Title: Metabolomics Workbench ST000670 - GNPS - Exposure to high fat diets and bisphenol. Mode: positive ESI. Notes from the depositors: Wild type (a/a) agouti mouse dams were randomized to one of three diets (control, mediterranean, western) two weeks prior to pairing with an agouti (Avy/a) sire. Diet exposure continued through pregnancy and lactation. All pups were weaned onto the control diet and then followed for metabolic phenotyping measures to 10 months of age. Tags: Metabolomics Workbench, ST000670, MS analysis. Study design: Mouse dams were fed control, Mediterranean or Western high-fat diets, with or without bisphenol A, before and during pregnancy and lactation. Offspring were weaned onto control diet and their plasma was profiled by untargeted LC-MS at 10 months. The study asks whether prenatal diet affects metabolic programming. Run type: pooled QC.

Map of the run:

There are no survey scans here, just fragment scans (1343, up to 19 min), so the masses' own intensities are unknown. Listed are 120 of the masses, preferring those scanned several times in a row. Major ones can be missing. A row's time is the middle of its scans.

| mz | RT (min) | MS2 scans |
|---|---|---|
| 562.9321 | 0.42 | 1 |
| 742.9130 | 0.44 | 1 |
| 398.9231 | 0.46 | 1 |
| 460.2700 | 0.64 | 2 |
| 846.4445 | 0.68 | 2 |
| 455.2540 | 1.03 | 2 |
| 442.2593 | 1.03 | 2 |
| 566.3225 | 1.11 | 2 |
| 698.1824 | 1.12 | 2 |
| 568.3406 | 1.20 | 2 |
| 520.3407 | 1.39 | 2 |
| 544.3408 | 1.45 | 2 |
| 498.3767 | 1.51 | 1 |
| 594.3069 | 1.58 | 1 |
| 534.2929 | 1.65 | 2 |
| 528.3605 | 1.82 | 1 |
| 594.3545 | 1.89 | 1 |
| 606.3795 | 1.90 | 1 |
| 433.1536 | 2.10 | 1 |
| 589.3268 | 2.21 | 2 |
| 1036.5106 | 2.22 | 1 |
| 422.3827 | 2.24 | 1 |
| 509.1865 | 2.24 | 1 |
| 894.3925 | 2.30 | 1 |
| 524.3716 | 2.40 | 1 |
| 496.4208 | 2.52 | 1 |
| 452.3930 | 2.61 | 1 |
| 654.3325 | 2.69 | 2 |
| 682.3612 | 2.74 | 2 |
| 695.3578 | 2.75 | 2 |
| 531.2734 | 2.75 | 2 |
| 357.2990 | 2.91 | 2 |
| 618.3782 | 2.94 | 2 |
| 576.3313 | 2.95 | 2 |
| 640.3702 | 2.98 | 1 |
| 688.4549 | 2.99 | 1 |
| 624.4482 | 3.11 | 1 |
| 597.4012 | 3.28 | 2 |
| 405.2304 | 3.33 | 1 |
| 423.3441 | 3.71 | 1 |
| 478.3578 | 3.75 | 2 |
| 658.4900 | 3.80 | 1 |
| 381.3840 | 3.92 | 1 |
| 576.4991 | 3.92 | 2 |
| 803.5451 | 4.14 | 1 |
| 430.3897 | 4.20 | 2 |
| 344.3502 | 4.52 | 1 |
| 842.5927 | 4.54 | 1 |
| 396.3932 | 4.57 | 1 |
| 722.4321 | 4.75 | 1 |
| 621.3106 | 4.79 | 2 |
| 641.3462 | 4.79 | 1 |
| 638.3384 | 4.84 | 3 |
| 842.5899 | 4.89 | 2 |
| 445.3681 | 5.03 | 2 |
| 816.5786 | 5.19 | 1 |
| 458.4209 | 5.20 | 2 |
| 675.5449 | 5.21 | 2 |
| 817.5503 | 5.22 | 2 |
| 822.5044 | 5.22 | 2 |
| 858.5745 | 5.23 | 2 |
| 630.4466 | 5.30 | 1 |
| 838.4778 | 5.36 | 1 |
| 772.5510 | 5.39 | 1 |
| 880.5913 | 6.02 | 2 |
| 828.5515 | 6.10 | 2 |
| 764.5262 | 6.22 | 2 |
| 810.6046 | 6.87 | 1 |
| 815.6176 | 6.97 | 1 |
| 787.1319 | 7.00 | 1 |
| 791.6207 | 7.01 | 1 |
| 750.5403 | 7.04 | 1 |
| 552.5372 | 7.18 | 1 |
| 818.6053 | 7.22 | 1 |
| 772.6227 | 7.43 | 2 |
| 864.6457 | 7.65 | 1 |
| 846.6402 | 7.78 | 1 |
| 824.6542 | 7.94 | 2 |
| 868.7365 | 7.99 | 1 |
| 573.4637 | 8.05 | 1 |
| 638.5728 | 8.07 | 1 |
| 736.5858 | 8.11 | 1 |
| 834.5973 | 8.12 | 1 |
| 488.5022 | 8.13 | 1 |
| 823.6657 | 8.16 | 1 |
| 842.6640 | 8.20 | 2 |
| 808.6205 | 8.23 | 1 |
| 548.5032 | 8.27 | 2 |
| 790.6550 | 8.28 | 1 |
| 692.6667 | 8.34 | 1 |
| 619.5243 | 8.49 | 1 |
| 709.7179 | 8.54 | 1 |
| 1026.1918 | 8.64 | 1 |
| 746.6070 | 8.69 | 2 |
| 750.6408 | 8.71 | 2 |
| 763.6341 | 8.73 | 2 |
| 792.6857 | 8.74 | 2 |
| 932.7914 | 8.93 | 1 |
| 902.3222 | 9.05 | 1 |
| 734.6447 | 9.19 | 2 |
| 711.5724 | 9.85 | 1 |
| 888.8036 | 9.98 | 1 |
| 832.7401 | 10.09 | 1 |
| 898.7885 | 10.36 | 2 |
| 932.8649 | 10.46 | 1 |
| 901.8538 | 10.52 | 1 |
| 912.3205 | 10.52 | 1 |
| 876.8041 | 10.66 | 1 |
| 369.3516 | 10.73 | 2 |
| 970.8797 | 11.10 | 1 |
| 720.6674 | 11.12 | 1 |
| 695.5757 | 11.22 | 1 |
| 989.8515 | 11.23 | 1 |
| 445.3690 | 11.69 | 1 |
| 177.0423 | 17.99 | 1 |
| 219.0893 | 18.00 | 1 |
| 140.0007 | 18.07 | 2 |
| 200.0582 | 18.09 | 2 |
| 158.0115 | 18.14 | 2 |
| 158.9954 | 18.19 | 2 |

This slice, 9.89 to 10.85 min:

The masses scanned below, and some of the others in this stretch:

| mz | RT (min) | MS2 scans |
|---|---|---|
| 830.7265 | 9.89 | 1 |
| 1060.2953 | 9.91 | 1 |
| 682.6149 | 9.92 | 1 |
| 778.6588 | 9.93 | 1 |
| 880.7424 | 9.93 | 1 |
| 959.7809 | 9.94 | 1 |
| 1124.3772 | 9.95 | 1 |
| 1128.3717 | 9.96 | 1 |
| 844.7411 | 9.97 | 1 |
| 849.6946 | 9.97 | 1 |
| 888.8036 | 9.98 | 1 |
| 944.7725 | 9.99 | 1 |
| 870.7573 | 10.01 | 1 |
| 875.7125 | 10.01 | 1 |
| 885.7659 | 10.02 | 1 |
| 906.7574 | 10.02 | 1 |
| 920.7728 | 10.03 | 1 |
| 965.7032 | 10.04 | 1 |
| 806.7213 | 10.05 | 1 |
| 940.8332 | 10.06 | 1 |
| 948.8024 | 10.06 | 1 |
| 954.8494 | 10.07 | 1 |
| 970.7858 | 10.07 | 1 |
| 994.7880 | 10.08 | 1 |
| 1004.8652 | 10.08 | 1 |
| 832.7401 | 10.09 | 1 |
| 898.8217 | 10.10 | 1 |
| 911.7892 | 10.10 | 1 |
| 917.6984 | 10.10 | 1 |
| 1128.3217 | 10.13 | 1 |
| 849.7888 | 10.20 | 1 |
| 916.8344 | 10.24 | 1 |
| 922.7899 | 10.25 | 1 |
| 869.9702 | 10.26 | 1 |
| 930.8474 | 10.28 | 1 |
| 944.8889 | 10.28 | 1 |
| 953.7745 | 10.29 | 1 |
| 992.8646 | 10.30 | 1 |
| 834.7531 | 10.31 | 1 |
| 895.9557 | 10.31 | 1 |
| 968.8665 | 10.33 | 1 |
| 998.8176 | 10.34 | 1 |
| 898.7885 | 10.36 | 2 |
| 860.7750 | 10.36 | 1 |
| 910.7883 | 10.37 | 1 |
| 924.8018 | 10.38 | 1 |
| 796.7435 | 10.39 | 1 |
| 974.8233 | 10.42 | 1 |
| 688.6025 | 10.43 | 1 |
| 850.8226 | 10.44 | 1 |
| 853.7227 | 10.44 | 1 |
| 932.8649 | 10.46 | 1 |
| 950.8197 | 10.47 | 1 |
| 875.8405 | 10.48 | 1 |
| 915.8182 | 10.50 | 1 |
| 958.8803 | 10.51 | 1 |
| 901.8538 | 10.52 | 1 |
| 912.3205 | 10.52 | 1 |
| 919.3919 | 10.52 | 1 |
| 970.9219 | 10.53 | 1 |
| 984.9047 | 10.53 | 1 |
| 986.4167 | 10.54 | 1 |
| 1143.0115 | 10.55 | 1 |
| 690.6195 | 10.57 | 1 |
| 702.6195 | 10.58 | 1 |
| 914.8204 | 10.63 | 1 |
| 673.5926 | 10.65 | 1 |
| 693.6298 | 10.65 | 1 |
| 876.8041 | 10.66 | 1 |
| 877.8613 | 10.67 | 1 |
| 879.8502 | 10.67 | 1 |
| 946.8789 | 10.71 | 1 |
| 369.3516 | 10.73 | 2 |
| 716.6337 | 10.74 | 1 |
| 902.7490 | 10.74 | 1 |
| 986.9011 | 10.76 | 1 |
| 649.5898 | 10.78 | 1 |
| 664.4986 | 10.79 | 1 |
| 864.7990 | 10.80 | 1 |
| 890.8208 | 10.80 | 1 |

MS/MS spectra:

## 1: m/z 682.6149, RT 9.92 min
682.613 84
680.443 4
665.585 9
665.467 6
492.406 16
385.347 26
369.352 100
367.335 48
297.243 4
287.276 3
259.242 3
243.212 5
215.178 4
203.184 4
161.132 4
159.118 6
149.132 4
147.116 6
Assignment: Likely the lipid CE 18:2;O (C45H76O3, [M+NH4]+).

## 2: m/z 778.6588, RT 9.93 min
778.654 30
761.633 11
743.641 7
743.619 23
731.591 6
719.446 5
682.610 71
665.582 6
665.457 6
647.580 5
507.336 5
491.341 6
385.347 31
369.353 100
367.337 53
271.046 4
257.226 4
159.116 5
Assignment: Precursor loses NH3 to 761.633, H2O + NH3 to 743.619.

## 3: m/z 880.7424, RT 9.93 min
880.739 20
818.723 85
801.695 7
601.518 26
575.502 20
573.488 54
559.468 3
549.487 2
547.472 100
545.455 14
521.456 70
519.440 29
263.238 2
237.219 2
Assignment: Likely formula C56H94O6 ([M+NH4]+, ion C56H98NO6+). Class: Glycerolipids.

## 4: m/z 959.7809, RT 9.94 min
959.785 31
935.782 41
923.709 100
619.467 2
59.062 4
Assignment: Composition C61H103N2O6+; not identified further. This ion alone may not settle the call. Some main peaks are unassigned, so the spectrum may be mixed.

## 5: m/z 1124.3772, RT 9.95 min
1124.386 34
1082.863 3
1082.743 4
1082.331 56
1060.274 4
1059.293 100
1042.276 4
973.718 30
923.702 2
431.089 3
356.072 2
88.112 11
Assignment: Precursor loses C3H6 to 1082.331. Low-mass fragments fit 88.112 C5H14N+.

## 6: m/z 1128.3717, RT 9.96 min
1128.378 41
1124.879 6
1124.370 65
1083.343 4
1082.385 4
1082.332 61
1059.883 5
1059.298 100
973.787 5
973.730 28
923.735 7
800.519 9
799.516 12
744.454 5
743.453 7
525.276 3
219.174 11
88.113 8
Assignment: Precursor loses C2H6O to 1082.332. Low-mass fragments fit 88.113 C5H14N+.

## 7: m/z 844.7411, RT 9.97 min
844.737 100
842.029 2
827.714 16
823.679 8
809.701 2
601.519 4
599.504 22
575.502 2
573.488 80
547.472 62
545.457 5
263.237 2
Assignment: Lipid: TG 50:4 (C53H94O6, [M+NH4]+). Only the total of carbons and double bonds is known.

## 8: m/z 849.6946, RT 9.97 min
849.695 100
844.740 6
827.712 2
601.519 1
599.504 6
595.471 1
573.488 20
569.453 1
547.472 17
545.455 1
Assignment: Comes out with scan 7, and together they fit one molecule, C53H94O6, as [M+NH4]+ there and [M+Na]+ here. The ion is then C53H94NaO6+.

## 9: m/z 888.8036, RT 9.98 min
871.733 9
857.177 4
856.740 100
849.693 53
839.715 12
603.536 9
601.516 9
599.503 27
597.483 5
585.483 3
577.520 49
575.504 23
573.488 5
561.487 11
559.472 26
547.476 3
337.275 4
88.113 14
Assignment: Tentative composition C56H106NO6+.

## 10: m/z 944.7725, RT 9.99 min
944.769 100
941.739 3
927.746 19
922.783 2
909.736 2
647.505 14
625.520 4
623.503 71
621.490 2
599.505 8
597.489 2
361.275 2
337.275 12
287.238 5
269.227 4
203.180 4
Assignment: triacylglycerol; TG 58:10; C61H98O6; [M+NH4]+.

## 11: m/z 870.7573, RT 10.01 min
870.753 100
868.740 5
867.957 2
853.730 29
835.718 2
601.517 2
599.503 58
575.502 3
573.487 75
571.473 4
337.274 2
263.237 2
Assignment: triacylglycerol; TG 52:5; C55H96O6; [M+NH4]+.

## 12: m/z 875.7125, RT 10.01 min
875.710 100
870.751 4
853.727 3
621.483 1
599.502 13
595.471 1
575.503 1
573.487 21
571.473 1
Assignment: Comes out with scan 11, and together they fit one molecule, C55H96O6, as [M+NH4]+ there and [M+Na]+ here. That would make the ion C55H96NaO6+.

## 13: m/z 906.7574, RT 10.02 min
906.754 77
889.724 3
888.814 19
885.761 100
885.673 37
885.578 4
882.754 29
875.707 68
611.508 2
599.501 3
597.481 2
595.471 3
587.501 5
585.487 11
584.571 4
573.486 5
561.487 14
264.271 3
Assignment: Tentative composition C58H100NO6+. A better scan would help confirm this.

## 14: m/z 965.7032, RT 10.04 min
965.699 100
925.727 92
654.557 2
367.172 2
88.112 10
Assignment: Appears at about the same time as scan 10, and the two masses fit one molecule, C61H98O6, as [M+NH4]+ there and [M+K]+ here. That would make the ion C61H98KO6+.

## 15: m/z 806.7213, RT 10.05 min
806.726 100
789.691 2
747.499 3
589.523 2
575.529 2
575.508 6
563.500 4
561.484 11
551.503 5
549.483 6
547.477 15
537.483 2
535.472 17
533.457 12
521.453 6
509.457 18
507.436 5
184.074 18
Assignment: Precursor ion composition C50H96NO6+; no structure assigned.

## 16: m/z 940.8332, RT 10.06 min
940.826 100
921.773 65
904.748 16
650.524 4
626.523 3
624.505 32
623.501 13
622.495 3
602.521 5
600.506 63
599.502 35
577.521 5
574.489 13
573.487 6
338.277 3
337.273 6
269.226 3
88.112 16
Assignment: Composition C60H110NO6+; not identified further. A better scan would help confirm this.

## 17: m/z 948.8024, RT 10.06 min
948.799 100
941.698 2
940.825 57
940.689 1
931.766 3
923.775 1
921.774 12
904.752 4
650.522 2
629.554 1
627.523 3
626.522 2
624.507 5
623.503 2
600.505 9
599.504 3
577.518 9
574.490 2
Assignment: Tentative composition C61H106NO6+.

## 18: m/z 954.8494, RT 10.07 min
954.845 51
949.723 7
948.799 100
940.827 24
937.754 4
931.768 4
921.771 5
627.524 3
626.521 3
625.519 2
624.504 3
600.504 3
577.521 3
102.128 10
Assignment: Tentative composition C61H112NO6+. Some main peaks are unassigned, so the spectrum may be mixed.

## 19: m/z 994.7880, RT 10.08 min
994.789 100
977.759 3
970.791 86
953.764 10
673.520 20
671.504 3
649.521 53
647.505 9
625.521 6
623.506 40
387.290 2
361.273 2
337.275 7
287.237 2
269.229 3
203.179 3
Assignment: Composition C65H104NO6+; not identified further. Class: Glycerolipids.

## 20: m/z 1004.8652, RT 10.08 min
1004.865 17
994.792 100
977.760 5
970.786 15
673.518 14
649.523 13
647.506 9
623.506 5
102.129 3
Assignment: Tentative composition C65H114NO6+. Some main peaks are unassigned, so the spectrum may be mixed.

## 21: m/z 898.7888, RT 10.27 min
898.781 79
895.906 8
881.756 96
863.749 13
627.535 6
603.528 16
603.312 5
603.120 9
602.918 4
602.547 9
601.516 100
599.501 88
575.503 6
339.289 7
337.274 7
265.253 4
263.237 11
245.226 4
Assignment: Lipid: TG 54:5 (C57H100O6, [M+NH4]+).

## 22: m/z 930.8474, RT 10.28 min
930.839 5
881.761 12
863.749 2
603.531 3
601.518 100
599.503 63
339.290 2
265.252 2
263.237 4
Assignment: Likely formula C59H108O6 ([M+NH4]+, ion C59H112NO6+). Class: Glycerolipids.

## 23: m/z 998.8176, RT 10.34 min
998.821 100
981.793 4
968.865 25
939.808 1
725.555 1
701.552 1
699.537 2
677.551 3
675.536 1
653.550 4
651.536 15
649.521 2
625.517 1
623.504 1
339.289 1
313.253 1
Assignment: Level 3: TG 62:11 | C65H104O6 | [M+NH4]+.

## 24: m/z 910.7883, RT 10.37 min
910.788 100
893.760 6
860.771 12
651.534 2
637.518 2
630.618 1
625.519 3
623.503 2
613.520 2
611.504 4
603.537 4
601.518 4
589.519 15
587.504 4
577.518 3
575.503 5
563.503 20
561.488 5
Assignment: Composition C58H104NO6+; not identified further. Class: Glycerolipids.

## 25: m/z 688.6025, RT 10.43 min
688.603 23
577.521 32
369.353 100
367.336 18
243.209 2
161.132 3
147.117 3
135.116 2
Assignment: Composition C47H78NO2+; not identified further. Class: Steroids and steroid derivatives.

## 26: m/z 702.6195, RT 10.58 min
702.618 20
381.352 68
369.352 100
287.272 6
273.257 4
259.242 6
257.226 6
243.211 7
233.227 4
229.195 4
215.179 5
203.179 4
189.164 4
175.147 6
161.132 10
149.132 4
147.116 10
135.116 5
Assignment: Fragments are those of a cholesteryl ester. Mass fits CE 21:5, C48H76O2, as [M+NH4]+.

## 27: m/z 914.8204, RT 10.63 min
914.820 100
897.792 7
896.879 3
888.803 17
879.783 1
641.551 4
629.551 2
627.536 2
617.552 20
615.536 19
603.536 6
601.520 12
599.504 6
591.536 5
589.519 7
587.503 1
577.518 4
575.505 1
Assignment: Composition C58H108NO6+; not identified further. Class: Glycerolipids.

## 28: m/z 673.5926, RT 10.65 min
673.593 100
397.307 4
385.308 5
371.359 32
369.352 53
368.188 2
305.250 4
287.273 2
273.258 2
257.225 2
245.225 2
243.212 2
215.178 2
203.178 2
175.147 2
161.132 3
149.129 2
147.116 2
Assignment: [M+H]+ of CE 20:4, C47H76O2.

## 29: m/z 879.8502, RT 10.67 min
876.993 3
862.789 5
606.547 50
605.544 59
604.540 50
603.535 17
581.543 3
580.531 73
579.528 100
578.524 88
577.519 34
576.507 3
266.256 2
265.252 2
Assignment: Tentative composition C56H112NO5+. The selected precursor is its M+1 isotope peak.

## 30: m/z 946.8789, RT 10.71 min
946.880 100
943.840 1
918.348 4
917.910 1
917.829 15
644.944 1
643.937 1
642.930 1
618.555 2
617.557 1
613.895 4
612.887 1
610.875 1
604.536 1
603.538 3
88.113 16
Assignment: Tentative composition C60H116NO6+.

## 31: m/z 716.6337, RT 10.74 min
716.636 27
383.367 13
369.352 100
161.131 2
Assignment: [M+NH4]+ of CE 22:5, C49H78O2 (rule-based lipid annotation).

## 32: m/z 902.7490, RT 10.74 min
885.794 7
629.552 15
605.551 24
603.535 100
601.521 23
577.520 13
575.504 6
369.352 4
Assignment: Tentative composition C55H100NO8+.

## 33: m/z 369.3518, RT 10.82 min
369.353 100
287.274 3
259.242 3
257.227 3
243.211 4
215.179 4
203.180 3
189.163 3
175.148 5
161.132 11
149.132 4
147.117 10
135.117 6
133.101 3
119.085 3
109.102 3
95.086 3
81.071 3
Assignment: Composition C27H45+; not identified further. Class: Steroids and steroid derivatives.

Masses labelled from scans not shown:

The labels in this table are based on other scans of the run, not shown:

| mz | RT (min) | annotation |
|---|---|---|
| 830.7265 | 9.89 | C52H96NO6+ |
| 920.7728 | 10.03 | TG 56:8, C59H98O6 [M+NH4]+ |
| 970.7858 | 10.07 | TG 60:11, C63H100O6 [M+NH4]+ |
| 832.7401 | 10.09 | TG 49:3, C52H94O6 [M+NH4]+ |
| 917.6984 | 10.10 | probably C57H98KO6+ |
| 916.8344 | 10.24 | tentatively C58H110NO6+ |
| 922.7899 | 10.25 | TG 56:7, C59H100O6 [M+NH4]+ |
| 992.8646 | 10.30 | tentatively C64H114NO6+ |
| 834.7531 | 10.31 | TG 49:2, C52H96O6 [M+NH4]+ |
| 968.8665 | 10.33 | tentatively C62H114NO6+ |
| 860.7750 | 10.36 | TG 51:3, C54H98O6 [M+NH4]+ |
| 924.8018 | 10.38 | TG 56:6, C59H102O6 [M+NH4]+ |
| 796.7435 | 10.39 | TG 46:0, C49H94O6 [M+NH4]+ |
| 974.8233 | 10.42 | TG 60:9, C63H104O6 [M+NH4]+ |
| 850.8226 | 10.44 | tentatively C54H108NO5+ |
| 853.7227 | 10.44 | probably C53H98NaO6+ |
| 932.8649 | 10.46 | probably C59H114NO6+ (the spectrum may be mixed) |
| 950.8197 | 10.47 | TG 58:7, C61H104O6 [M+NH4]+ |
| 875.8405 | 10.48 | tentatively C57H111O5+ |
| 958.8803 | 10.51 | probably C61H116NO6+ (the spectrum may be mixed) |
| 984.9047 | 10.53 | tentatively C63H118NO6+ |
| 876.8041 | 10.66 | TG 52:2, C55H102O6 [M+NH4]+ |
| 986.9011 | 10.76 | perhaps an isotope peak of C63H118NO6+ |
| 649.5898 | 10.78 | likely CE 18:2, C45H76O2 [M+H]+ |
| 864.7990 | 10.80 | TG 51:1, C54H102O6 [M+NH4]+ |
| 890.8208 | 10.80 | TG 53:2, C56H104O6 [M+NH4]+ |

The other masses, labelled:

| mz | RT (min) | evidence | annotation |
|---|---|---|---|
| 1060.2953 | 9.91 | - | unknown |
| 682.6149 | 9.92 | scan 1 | likely CE 18:2;O, C45H76O3 [M+NH4]+ |
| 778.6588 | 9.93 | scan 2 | unknown |
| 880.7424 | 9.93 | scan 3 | probably C56H94O6 [M+NH4]+ |
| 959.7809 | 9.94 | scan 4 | probably C61H103N2O6+ (the spectrum may be mixed) |
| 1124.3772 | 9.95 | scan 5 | unknown |
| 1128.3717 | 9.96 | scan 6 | unknown |
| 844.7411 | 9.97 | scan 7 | TG 50:4, C53H94O6 [M+NH4]+ |
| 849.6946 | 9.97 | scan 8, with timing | probably [M+Na]+ of the molecule that gives 844.7411 (TG 50:4) |
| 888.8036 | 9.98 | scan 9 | tentatively C56H106NO6+ |
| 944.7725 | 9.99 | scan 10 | TG 58:10, C61H98O6 [M+NH4]+ |
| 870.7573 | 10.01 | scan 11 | TG 52:5, C55H96O6 [M+NH4]+ |
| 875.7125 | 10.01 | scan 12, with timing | probably [M+Na]+ of the molecule that gives 870.7573 (TG 52:5) |
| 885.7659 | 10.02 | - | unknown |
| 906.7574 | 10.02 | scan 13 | tentatively C58H100NO6+ |
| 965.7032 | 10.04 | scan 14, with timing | probably [M+K]+ of the molecule that gives 944.7725 (TG 58:10) |
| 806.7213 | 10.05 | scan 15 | C50H96NO6+ |
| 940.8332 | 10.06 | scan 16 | probably C60H110NO6+ |
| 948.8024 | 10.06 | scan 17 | tentatively C61H106NO6+ |
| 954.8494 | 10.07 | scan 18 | tentatively C61H112NO6+ (the spectrum may be mixed) |
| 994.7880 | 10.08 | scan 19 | C65H104NO6+ |
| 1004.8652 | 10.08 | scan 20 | tentatively C65H114NO6+ (the spectrum may be mixed) |
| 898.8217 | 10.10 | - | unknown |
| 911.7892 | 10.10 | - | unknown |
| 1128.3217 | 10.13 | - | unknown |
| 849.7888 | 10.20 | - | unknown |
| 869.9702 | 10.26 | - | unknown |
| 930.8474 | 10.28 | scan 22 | probably C59H108O6 [M+NH4]+ |
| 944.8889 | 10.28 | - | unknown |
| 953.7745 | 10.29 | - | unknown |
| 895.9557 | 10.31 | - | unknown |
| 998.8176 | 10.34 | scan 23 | TG 62:11, C65H104O6 [M+NH4]+ |
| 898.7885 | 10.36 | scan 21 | TG 54:5, C57H100O6 [M+NH4]+ |
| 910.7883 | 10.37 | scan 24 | C58H104NO6+ |
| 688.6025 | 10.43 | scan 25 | C47H78NO2+ |
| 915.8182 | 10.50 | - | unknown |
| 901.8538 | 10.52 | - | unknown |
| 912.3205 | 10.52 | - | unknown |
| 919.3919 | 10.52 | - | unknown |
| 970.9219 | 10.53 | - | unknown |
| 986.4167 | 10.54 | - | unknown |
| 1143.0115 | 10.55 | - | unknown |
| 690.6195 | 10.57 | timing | probably [M+NH4]+ of the molecule that gives 673.5926 (CE 20:4) |
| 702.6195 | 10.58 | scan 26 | CE 21:5, C48H76O2 [M+NH4]+ |
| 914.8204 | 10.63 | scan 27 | C58H108NO6+ |
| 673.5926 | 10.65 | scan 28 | CE 20:4, C47H76O2 [M+H]+ |
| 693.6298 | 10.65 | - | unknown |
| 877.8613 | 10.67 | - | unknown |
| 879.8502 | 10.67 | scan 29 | perhaps an isotope peak of C56H112NO5+ |
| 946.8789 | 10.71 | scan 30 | tentatively C60H116NO6+ |
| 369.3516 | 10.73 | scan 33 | C27H45+ |
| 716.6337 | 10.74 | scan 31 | CE 22:5, C49H78O2 [M+NH4]+ |
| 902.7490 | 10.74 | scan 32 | tentatively C55H100NO8+ |
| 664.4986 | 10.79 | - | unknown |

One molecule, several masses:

- At 9.97 min, 2 masses probably come from one molecule, TG 50:4 (C53H94O6): 844.7411 [M+NH4]+ and 849.6946 [M+Na]+.
- At 9.99 min, 2 masses probably come from one molecule, TG 58:10 (C61H98O6): 944.7725 [M+NH4]+ and 965.7032 [M+K]+.
- At 10.01 min, 2 masses probably come from one molecule, TG 52:5 (C55H96O6): 870.7573 [M+NH4]+ and 875.7125 [M+Na]+.
- At 10.65 min, 2 masses probably come from one molecule, CE 20:4 (C47H76O2): 673.5926 [M+H]+ and 690.6195 [M+NH4]+.